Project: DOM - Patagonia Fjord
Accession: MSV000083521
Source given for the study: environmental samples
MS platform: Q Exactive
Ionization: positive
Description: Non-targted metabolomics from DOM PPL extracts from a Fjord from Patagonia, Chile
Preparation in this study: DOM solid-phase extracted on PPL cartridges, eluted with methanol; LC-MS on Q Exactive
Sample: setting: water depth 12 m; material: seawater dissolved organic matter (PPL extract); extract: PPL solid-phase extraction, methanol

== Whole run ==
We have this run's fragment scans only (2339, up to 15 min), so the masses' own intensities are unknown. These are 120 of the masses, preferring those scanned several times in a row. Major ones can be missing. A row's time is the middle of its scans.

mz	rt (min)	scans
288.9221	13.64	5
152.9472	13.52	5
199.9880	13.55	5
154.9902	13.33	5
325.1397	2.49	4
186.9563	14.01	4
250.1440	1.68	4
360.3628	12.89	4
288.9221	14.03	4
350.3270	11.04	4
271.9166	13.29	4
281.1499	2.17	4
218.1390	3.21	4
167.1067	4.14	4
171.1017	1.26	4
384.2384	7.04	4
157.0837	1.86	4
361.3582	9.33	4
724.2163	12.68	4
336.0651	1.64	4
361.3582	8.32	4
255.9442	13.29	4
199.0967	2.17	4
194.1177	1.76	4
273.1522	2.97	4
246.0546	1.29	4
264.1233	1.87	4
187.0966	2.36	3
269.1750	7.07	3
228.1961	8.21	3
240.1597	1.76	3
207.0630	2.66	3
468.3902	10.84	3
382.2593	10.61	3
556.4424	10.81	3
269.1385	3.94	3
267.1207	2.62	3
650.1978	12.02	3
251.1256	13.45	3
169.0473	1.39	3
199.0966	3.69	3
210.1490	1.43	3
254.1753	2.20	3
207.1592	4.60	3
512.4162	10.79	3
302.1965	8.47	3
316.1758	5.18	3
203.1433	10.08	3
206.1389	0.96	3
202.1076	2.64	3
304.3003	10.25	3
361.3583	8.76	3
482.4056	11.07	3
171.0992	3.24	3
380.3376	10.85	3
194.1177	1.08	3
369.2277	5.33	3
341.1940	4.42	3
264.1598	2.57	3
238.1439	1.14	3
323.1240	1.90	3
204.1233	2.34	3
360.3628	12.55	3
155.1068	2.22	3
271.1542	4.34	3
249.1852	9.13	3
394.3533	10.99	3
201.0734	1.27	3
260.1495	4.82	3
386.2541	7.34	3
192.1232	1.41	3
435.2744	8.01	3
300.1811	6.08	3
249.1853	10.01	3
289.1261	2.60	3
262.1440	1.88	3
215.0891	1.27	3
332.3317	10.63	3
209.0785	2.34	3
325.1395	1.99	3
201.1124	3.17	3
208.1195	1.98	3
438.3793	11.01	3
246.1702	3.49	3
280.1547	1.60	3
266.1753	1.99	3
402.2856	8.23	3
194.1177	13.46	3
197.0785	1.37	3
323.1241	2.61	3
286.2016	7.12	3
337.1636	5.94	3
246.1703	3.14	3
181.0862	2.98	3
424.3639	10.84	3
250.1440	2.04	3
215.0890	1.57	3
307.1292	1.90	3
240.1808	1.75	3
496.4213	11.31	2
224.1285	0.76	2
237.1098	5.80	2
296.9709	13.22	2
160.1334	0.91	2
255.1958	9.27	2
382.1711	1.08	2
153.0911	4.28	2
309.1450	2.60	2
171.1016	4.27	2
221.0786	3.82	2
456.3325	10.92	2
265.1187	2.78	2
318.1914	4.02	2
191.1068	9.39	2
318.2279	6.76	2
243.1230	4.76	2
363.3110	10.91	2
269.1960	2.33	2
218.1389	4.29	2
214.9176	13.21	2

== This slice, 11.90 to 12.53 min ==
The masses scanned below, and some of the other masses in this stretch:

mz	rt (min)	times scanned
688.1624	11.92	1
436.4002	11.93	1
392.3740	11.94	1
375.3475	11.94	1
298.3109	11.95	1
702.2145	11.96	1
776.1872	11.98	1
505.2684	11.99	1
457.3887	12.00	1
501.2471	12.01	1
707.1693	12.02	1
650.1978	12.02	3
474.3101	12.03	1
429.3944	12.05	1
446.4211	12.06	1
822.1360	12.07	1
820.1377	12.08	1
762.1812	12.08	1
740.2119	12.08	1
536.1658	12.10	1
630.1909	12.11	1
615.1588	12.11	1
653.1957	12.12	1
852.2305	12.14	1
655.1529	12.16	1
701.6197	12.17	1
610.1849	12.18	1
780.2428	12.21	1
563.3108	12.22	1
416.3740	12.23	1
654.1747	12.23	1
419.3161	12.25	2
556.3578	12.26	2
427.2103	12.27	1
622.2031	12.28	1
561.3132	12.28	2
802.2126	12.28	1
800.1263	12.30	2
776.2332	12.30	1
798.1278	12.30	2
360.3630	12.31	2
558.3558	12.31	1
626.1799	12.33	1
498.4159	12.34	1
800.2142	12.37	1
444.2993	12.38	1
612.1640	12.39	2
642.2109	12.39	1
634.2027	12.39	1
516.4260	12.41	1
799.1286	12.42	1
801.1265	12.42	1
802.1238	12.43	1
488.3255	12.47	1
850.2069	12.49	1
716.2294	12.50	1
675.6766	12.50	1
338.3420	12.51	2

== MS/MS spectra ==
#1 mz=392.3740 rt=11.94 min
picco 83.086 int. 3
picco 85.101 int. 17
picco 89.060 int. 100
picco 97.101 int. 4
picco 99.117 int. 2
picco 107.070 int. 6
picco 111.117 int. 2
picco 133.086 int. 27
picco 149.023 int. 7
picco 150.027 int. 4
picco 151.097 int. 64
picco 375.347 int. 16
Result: [M+NH4]+ of C22H46O4; probably 2-[2-(2-hexadecoxyethoxy)ethoxy]ethanol, CCCCCCCCCCCCCCCCOCCOCCOCCO or a near isomer. Estimated probability 0.71. Likely class: Organooxygen compounds.
Annotated peaks: 375.347: C22H47O4+ loss of NH3; 151.097: C6H15O4+; 107.070: C4H11O3+; 85.101: C6H13+

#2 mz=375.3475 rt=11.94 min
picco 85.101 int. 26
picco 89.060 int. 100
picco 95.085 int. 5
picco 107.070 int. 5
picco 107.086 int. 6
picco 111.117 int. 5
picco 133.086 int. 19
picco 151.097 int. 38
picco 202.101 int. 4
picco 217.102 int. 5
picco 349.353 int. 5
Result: Appears at about the same time as scan 1, and the two masses fit one molecule, C22H46O4, as [M+NH4]+ there and [M+H]+ here. [M+H]+ of C22H46O4; a weak lead is 2-[2-(2-hexadecoxyethoxy)ethoxy]ethanol, CCCCCCCCCCCCCCCCOCCOCCOCCO or something close to it. Estimated probability 0.70. Likely class: Organooxygen compounds.
Annotated peaks: 151.097: C6H15O4+; 111.117: C8H15+; 107.086: C8H11+; 107.070: C4H11O3+; 95.085: C7H11+; 85.101: C6H13+

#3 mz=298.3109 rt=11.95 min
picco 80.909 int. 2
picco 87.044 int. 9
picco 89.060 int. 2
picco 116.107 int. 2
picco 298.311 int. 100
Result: Ion C19H40NO+, likely [M+H]+ of C19H39NO; structure open.

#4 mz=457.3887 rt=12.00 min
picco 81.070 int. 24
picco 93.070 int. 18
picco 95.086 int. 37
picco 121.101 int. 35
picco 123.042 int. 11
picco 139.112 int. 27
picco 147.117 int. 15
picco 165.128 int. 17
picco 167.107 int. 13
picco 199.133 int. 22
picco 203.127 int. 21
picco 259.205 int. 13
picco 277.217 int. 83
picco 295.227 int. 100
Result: Low-mass fragments fit 167.107 C10H15O2+, 147.117 C11H15+, 139.112 C9H15O+, 95.086 C7H11+, 93.070 C7H9+, 81.070 C6H9+. Tentative formulas, best first: C27H53O5+ 0.14.

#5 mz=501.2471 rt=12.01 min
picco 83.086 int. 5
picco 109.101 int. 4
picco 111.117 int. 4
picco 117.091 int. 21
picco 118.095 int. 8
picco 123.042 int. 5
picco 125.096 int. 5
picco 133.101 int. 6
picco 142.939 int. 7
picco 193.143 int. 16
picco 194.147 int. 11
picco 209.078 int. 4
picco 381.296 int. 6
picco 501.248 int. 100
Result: Low-mass fragments fit 125.096 C8H13O+, 117.091 C6H13O2+, 111.117 C8H15+, 109.101 C8H13+, 83.086 C6H11+.

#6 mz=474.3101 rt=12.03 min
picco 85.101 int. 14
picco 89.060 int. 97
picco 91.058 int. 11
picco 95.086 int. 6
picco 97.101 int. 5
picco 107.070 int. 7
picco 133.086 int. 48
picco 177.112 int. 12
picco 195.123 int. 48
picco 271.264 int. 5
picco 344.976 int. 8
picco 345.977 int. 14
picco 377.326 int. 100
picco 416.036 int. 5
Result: [M+NH4]+ of C21H44O8S; a weak lead is CCCCCCCCCCCCCOCCOCCOCCOCCOS(=O)(=O)O or something close to it. Estimated probability 0.61. Likely class: Organic sulfuric acids and derivatives.
Annotated peaks: 377.326: C21H45O5+ loss of H3NO3S; 195.123: C8H19O5+; 177.112: C8H17O4+; 107.070: C4H11O3+; 97.101: C7H13+; 95.086: C7H11+; 91.058: C4H11S+; 89.060: C4H9O2+; 85.101: C6H13+

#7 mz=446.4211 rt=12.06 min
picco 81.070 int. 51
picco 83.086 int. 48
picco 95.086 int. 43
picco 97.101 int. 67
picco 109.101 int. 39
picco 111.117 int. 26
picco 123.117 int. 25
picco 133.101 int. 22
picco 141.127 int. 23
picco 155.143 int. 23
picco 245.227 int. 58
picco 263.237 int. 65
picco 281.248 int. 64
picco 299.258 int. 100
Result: Composition C26H56NO4+; not identified further. Another ion of the same compound would help confirm this. Estimated probability 0.95.
Annotated peaks: 245.227: C18H29+; 155.143: C10H19O+; 141.127: C9H17O+; 123.117: C9H15+; 111.117: C8H15+; 109.101: C8H13+; 97.101: C7H13+; 95.086: C7H11+; 83.086: C6H11+; 81.070: C6H9+

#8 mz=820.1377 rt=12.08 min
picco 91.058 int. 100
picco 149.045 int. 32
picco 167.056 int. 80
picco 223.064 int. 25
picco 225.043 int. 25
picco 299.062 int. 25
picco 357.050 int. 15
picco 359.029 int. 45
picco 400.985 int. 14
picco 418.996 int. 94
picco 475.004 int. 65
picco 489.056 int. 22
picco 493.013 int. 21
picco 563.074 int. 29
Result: Reads as siloxane background ion. Estimated probability 0.95.

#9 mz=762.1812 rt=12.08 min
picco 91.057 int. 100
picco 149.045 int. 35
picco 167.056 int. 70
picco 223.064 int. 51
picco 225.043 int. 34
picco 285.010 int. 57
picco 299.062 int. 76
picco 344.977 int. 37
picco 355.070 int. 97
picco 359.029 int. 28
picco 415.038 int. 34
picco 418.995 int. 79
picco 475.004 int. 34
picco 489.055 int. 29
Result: Reads as siloxane background ion. Estimated probability 0.95.

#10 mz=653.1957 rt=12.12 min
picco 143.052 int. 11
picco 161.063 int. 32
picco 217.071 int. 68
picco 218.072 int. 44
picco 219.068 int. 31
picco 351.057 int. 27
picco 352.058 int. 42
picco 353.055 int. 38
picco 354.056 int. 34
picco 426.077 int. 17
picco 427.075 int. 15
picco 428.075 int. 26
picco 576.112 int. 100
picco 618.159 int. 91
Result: Mass differences fit H2O + NH3 to 618.159. Tentative formulas, best first: C36H33N2O8S+ 0.23.

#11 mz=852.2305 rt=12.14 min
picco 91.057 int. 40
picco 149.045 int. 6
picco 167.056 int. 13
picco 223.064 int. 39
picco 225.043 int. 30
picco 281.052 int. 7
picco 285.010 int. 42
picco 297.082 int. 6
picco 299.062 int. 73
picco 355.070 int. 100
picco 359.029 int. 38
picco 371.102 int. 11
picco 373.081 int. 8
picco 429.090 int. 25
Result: Reads as siloxane background ion. Estimated probability 0.95.

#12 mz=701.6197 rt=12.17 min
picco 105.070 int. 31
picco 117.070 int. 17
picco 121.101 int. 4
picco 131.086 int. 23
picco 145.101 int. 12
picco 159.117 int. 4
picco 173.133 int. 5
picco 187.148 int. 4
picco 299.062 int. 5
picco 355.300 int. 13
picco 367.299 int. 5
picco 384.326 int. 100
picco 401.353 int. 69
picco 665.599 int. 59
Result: [M+H]+ of C44H80N2O4; a weak lead is CCCCCCC(O)CCCCCCCCCCC(=O)NCc1cccc(CNC(=O)CCCCCCCCCCC(O)CCCCCC)c1 or something close to it. Estimated probability 0.53. Likely class: Fatty Acyls.
Annotated peaks: 665.599: C44H77N2O2+ loss of 2 H2O; 401.353: C26H45N2O+; 384.326: C26H42NO+; 367.299: C26H39O+; 355.300: C25H39O+; 187.148: C14H19+; 173.133: C13H17+; 159.117: C12H15+; 145.101: C11H13+; 131.086: C10H11+; 117.070: C9H9+; 105.070: C8H9+

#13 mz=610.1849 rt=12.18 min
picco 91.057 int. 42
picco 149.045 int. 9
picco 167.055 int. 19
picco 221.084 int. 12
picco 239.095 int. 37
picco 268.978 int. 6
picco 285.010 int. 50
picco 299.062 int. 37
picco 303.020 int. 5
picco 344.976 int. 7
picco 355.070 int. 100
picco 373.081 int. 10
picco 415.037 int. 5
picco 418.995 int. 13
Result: Reads as siloxane background ion. Estimated probability 0.95.

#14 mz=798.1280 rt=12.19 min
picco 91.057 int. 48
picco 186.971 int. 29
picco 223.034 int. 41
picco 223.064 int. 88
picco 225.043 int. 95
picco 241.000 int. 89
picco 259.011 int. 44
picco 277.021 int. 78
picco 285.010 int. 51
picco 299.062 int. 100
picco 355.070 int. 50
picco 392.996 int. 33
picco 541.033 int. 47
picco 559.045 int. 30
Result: Reads as siloxane background ion. Estimated probability 0.95.

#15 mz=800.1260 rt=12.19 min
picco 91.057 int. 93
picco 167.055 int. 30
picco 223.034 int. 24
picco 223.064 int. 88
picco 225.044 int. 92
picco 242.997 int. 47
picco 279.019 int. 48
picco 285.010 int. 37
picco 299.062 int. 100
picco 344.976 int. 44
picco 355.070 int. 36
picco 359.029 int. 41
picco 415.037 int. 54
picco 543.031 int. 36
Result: Reads as siloxane background ion. Estimated probability 0.95.

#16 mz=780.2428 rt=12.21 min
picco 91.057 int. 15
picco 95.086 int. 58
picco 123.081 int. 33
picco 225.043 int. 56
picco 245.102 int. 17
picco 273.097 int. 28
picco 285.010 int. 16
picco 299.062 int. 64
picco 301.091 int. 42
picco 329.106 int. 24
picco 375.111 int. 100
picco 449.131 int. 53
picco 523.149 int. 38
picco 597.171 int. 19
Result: Low-mass fragments fit 95.086 C7H11+.

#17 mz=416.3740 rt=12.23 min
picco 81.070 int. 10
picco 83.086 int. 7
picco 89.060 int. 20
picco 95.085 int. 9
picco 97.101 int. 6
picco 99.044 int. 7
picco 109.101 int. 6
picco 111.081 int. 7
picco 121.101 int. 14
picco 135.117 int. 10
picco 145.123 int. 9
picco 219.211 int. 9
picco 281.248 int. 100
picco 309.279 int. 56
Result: Best ion formula, uncertain: C24H50NO4+. The call may need more than this one scan. Much of the strong signal is not assigned to this ion.

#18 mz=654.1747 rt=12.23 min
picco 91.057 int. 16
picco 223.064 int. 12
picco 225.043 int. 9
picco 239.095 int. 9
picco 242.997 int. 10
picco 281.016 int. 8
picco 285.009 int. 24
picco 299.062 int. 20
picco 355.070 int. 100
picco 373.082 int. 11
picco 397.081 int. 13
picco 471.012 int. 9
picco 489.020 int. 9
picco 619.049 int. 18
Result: Reads as siloxane background ion. Estimated probability 0.95.

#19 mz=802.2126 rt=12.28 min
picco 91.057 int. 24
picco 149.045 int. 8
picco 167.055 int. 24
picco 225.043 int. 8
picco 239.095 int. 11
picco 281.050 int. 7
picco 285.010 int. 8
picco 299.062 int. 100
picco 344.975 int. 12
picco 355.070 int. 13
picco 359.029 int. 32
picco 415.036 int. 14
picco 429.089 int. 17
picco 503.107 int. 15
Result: Reads as siloxane background ion. Estimated probability 0.95.

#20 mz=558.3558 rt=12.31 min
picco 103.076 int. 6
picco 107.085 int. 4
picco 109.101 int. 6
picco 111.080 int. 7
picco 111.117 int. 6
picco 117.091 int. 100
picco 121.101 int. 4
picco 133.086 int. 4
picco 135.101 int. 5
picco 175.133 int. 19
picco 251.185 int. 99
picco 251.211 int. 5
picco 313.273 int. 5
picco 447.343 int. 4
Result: Low-mass fragments fit 135.101 C6H15O3+, 117.091 C6H13O2+, 111.080 C7H11O+, 109.101 C8H13+, 103.076 C5H11O2+.

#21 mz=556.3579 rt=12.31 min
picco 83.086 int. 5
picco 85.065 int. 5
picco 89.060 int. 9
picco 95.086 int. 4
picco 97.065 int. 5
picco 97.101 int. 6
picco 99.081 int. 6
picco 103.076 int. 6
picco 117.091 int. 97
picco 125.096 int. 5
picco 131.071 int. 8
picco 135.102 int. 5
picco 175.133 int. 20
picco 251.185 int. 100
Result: Low-mass fragments fit 131.071 C6H11O3+, 117.091 C6H13O2+, 103.076 C5H11O2+, 99.081 C6H11O+, 97.101 C7H13+, 89.060 C4H9O2+.

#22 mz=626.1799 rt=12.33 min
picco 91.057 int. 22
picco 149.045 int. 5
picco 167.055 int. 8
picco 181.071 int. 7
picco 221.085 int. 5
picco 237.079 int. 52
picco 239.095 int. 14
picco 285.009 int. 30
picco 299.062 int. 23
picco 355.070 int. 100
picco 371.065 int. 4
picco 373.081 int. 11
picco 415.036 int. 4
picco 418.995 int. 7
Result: Reads as siloxane background ion. Estimated probability 0.95.

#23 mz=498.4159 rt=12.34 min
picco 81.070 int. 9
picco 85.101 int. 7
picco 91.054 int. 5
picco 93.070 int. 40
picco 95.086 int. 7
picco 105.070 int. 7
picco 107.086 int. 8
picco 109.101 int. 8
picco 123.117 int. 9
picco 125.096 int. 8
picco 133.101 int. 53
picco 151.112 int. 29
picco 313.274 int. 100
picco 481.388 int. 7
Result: Best ion formula, uncertain: C29H56NO5+.
Annotated peaks: 481.388: C29H53O5+ loss of NH3; 313.274: C19H37O3+ loss of C10H19NO2; 151.112: C10H15O+; 125.096: C8H13O+; 123.117: C9H15+; 109.101: C8H13+; 107.086: C8H11+; 105.070: C8H9+; 95.086: C7H11+; 93.070: C7H9+; 91.054: C7H7+; 85.101: C6H13+; 81.070: C6H9+

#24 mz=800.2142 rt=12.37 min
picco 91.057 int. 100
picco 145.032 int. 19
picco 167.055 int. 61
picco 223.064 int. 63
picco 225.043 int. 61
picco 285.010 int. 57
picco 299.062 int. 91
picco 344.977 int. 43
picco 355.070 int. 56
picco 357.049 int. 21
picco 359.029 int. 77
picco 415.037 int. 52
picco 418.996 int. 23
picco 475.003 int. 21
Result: Reads as siloxane background ion. Estimated probability 0.95.

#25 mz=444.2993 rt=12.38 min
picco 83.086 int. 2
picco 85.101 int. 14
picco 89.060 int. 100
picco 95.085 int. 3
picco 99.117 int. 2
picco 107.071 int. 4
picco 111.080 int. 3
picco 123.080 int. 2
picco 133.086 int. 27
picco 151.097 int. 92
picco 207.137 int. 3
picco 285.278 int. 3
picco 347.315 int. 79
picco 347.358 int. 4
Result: [M+NH4]+ of C20H42O7S; probably 2-[2-(2-tetradecoxyethoxy)ethoxy]ethyl hydrogen sulfate, CCCCCCCCCCCCCCOCCOCCOCCOS(=O)(=O)O or a near isomer. Estimated probability 0.71.
Annotated peaks: 347.315: C20H43O4+ loss of H3NO3S; 151.097: C6H15O4+; 107.071: C4H11O3+; 89.060: C4H9O2+; 85.101: C6H13+

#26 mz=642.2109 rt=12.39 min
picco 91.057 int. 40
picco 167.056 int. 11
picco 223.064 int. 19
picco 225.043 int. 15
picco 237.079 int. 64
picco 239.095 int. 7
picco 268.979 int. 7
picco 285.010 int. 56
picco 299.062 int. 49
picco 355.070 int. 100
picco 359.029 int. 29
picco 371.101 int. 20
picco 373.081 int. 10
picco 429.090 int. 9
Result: Reads as siloxane background ion. Estimated probability 0.95.

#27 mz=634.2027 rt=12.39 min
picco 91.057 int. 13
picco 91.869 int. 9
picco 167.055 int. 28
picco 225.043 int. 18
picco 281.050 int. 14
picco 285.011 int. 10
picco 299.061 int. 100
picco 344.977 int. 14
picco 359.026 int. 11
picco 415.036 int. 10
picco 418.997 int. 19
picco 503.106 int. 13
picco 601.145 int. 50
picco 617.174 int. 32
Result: Mass differences fit NH3 to 617.174.

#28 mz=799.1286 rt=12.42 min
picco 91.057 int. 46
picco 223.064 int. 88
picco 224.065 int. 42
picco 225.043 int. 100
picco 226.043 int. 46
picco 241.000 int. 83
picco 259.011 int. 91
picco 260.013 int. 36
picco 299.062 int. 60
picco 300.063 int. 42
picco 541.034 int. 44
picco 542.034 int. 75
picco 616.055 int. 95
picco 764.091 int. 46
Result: Mass differences fit H2O + NH3 to 764.091.

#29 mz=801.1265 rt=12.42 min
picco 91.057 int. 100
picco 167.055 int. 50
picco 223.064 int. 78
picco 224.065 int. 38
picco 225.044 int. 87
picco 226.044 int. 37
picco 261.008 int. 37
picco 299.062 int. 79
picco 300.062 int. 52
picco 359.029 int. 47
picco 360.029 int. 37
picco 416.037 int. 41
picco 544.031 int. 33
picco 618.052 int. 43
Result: No confident match or formula.

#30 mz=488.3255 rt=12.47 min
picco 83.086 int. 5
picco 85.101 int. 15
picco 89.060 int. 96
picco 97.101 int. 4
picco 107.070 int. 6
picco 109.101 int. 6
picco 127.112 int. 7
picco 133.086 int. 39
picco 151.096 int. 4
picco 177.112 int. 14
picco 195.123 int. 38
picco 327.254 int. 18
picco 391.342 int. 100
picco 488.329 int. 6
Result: [M+NH4]+ of C22H46O8S; probably CCCCCCCCCCCCCCOCCOCCOCCOCCOS(=O)(=O)O or a near isomer. Estimated probability 0.74. Likely class: Organic sulfuric acids and derivatives.
Annotated peaks: 488.329: C22H50NO8S+ precursor; 391.342: C22H47O5+ loss of H3NO3S; 327.254: C19H35O4+; 195.123: C8H19O5+; 177.112: C8H17O4+; 127.112: C8H15O+; 109.101: C8H13+; 107.070: C4H11O3+; 89.060: C4H9O2+; 85.101: C6H13+; 83.086: C6H11+

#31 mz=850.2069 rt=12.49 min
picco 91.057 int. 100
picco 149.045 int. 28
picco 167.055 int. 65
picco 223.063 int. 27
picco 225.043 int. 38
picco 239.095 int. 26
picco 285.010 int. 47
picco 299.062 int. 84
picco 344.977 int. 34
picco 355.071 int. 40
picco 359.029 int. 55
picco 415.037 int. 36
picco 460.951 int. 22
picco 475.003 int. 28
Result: Reads as siloxane background ion. Estimated probability 0.95.

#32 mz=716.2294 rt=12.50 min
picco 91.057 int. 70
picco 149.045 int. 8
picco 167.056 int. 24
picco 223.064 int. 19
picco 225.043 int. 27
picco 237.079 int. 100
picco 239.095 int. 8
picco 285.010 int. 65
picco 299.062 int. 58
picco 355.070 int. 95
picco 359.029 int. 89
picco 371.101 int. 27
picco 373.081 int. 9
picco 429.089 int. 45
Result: Reads as siloxane background ion. Estimated probability 0.95.

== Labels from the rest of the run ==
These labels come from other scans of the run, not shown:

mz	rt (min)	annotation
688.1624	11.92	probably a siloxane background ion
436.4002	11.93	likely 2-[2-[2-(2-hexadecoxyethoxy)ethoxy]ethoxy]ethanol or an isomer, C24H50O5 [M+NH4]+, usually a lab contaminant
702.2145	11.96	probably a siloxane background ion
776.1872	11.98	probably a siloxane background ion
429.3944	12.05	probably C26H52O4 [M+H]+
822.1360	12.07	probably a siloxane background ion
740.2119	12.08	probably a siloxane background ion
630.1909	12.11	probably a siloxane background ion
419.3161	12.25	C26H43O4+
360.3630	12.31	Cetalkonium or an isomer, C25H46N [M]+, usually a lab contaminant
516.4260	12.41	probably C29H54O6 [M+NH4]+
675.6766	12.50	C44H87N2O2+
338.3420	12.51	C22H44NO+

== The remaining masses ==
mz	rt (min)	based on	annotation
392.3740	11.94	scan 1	likely 2-[2-(2-hexadecoxyethoxy)ethoxy]ethanol or an isomer, C22H46O4 [M+NH4]+, usually a lab contaminant
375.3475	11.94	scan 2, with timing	probably [M+H]+ of the molecule that gives 392.3740 (likely 2-[2-(2-hexadecoxyethoxy)ethoxy]ethanol or an isomer), usually a lab contaminant
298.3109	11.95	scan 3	probably C19H39NO [M+H]+
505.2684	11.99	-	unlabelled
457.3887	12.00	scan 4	unlabelled
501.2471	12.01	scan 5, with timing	probably [M+2Na-H]+ of the molecule that gives 474.3101 (tentatively CCCCCCCCCCCCCOCCOCCOCCOCCOS(=O)(=O)O or an isomer), usually a lab contaminant
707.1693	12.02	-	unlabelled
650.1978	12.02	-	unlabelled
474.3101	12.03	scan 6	tentatively CCCCCCCCCCCCCOCCOCCOCCOCCOS(=O)(=O)O or an isomer, C21H44O8S [M+NH4]+, usually a lab contaminant
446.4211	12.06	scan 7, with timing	probably [M+NH4]+ of the molecule that gives 429.3944 (C26H52O4)
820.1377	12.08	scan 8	probably a siloxane background ion
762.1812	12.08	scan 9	probably a siloxane background ion
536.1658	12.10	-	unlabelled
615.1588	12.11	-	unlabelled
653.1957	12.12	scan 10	unlabelled
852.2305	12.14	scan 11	probably a siloxane background ion
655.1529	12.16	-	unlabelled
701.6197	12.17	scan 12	tentatively CCCCCCC(O)CCCCCCCCCCC(=O)NCc1cccc(CNC(=O)CCCCCCCCCCC(O)CCCCCC)c1 or an isomer, C44H80N2O4 [M+H]+, usually a lab contaminant
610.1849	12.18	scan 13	probably a siloxane background ion
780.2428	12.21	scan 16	unlabelled
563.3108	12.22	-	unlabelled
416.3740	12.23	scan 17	tentatively C24H50NO4+ (the spectrum may be mixed)
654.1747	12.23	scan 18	probably a siloxane background ion
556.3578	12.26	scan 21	unlabelled
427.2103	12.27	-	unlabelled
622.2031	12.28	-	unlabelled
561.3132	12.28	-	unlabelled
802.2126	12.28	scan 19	probably a siloxane background ion
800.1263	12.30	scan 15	probably a siloxane background ion
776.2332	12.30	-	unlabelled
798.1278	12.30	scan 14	probably a siloxane background ion
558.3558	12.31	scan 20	unlabelled
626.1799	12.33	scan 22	probably a siloxane background ion
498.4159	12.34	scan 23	tentatively C29H56NO5+
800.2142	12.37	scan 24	probably a siloxane background ion
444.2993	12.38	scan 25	likely 2-[2-(2-tetradecoxyethoxy)ethoxy]ethyl hydrogen sulfate or an isomer, C20H42O7S [M+NH4]+, usually a lab contaminant
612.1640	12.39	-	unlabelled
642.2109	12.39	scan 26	probably a siloxane background ion
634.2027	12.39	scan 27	unlabelled
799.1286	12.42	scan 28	unlabelled
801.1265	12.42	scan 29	unlabelled
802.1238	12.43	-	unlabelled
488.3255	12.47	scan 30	likely CCCCCCCCCCCCCCOCCOCCOCCOCCOS(=O)(=O)O or an isomer, C22H46O8S [M+NH4]+, usually a lab contaminant
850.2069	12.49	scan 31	probably a siloxane background ion
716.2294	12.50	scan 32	probably a siloxane background ion

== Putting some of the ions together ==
- At 11.94 min, 2 masses probably come from one molecule, likely 2-[2-(2-hexadecoxyethoxy)ethoxy]ethanol or an isomer (C22H46O4), usually a lab contaminant: 392.3740 [M+NH4]+ and 375.3475 [M+H]+.
- At 12.03 min, 2 masses probably come from one molecule, tentatively CCCCCCCCCCCCCOCCOCCOCCOCCOS(=O)(=O)O or an isomer (C21H44O8S), usually a lab contaminant: 474.3101 [M+NH4]+ and 501.2471 [M+2Na-H]+.
- At 12.05 min, 2 masses probably come from one molecule, C26H52O4: 429.3944 [M+H]+ and 446.4211 [M+NH4]+.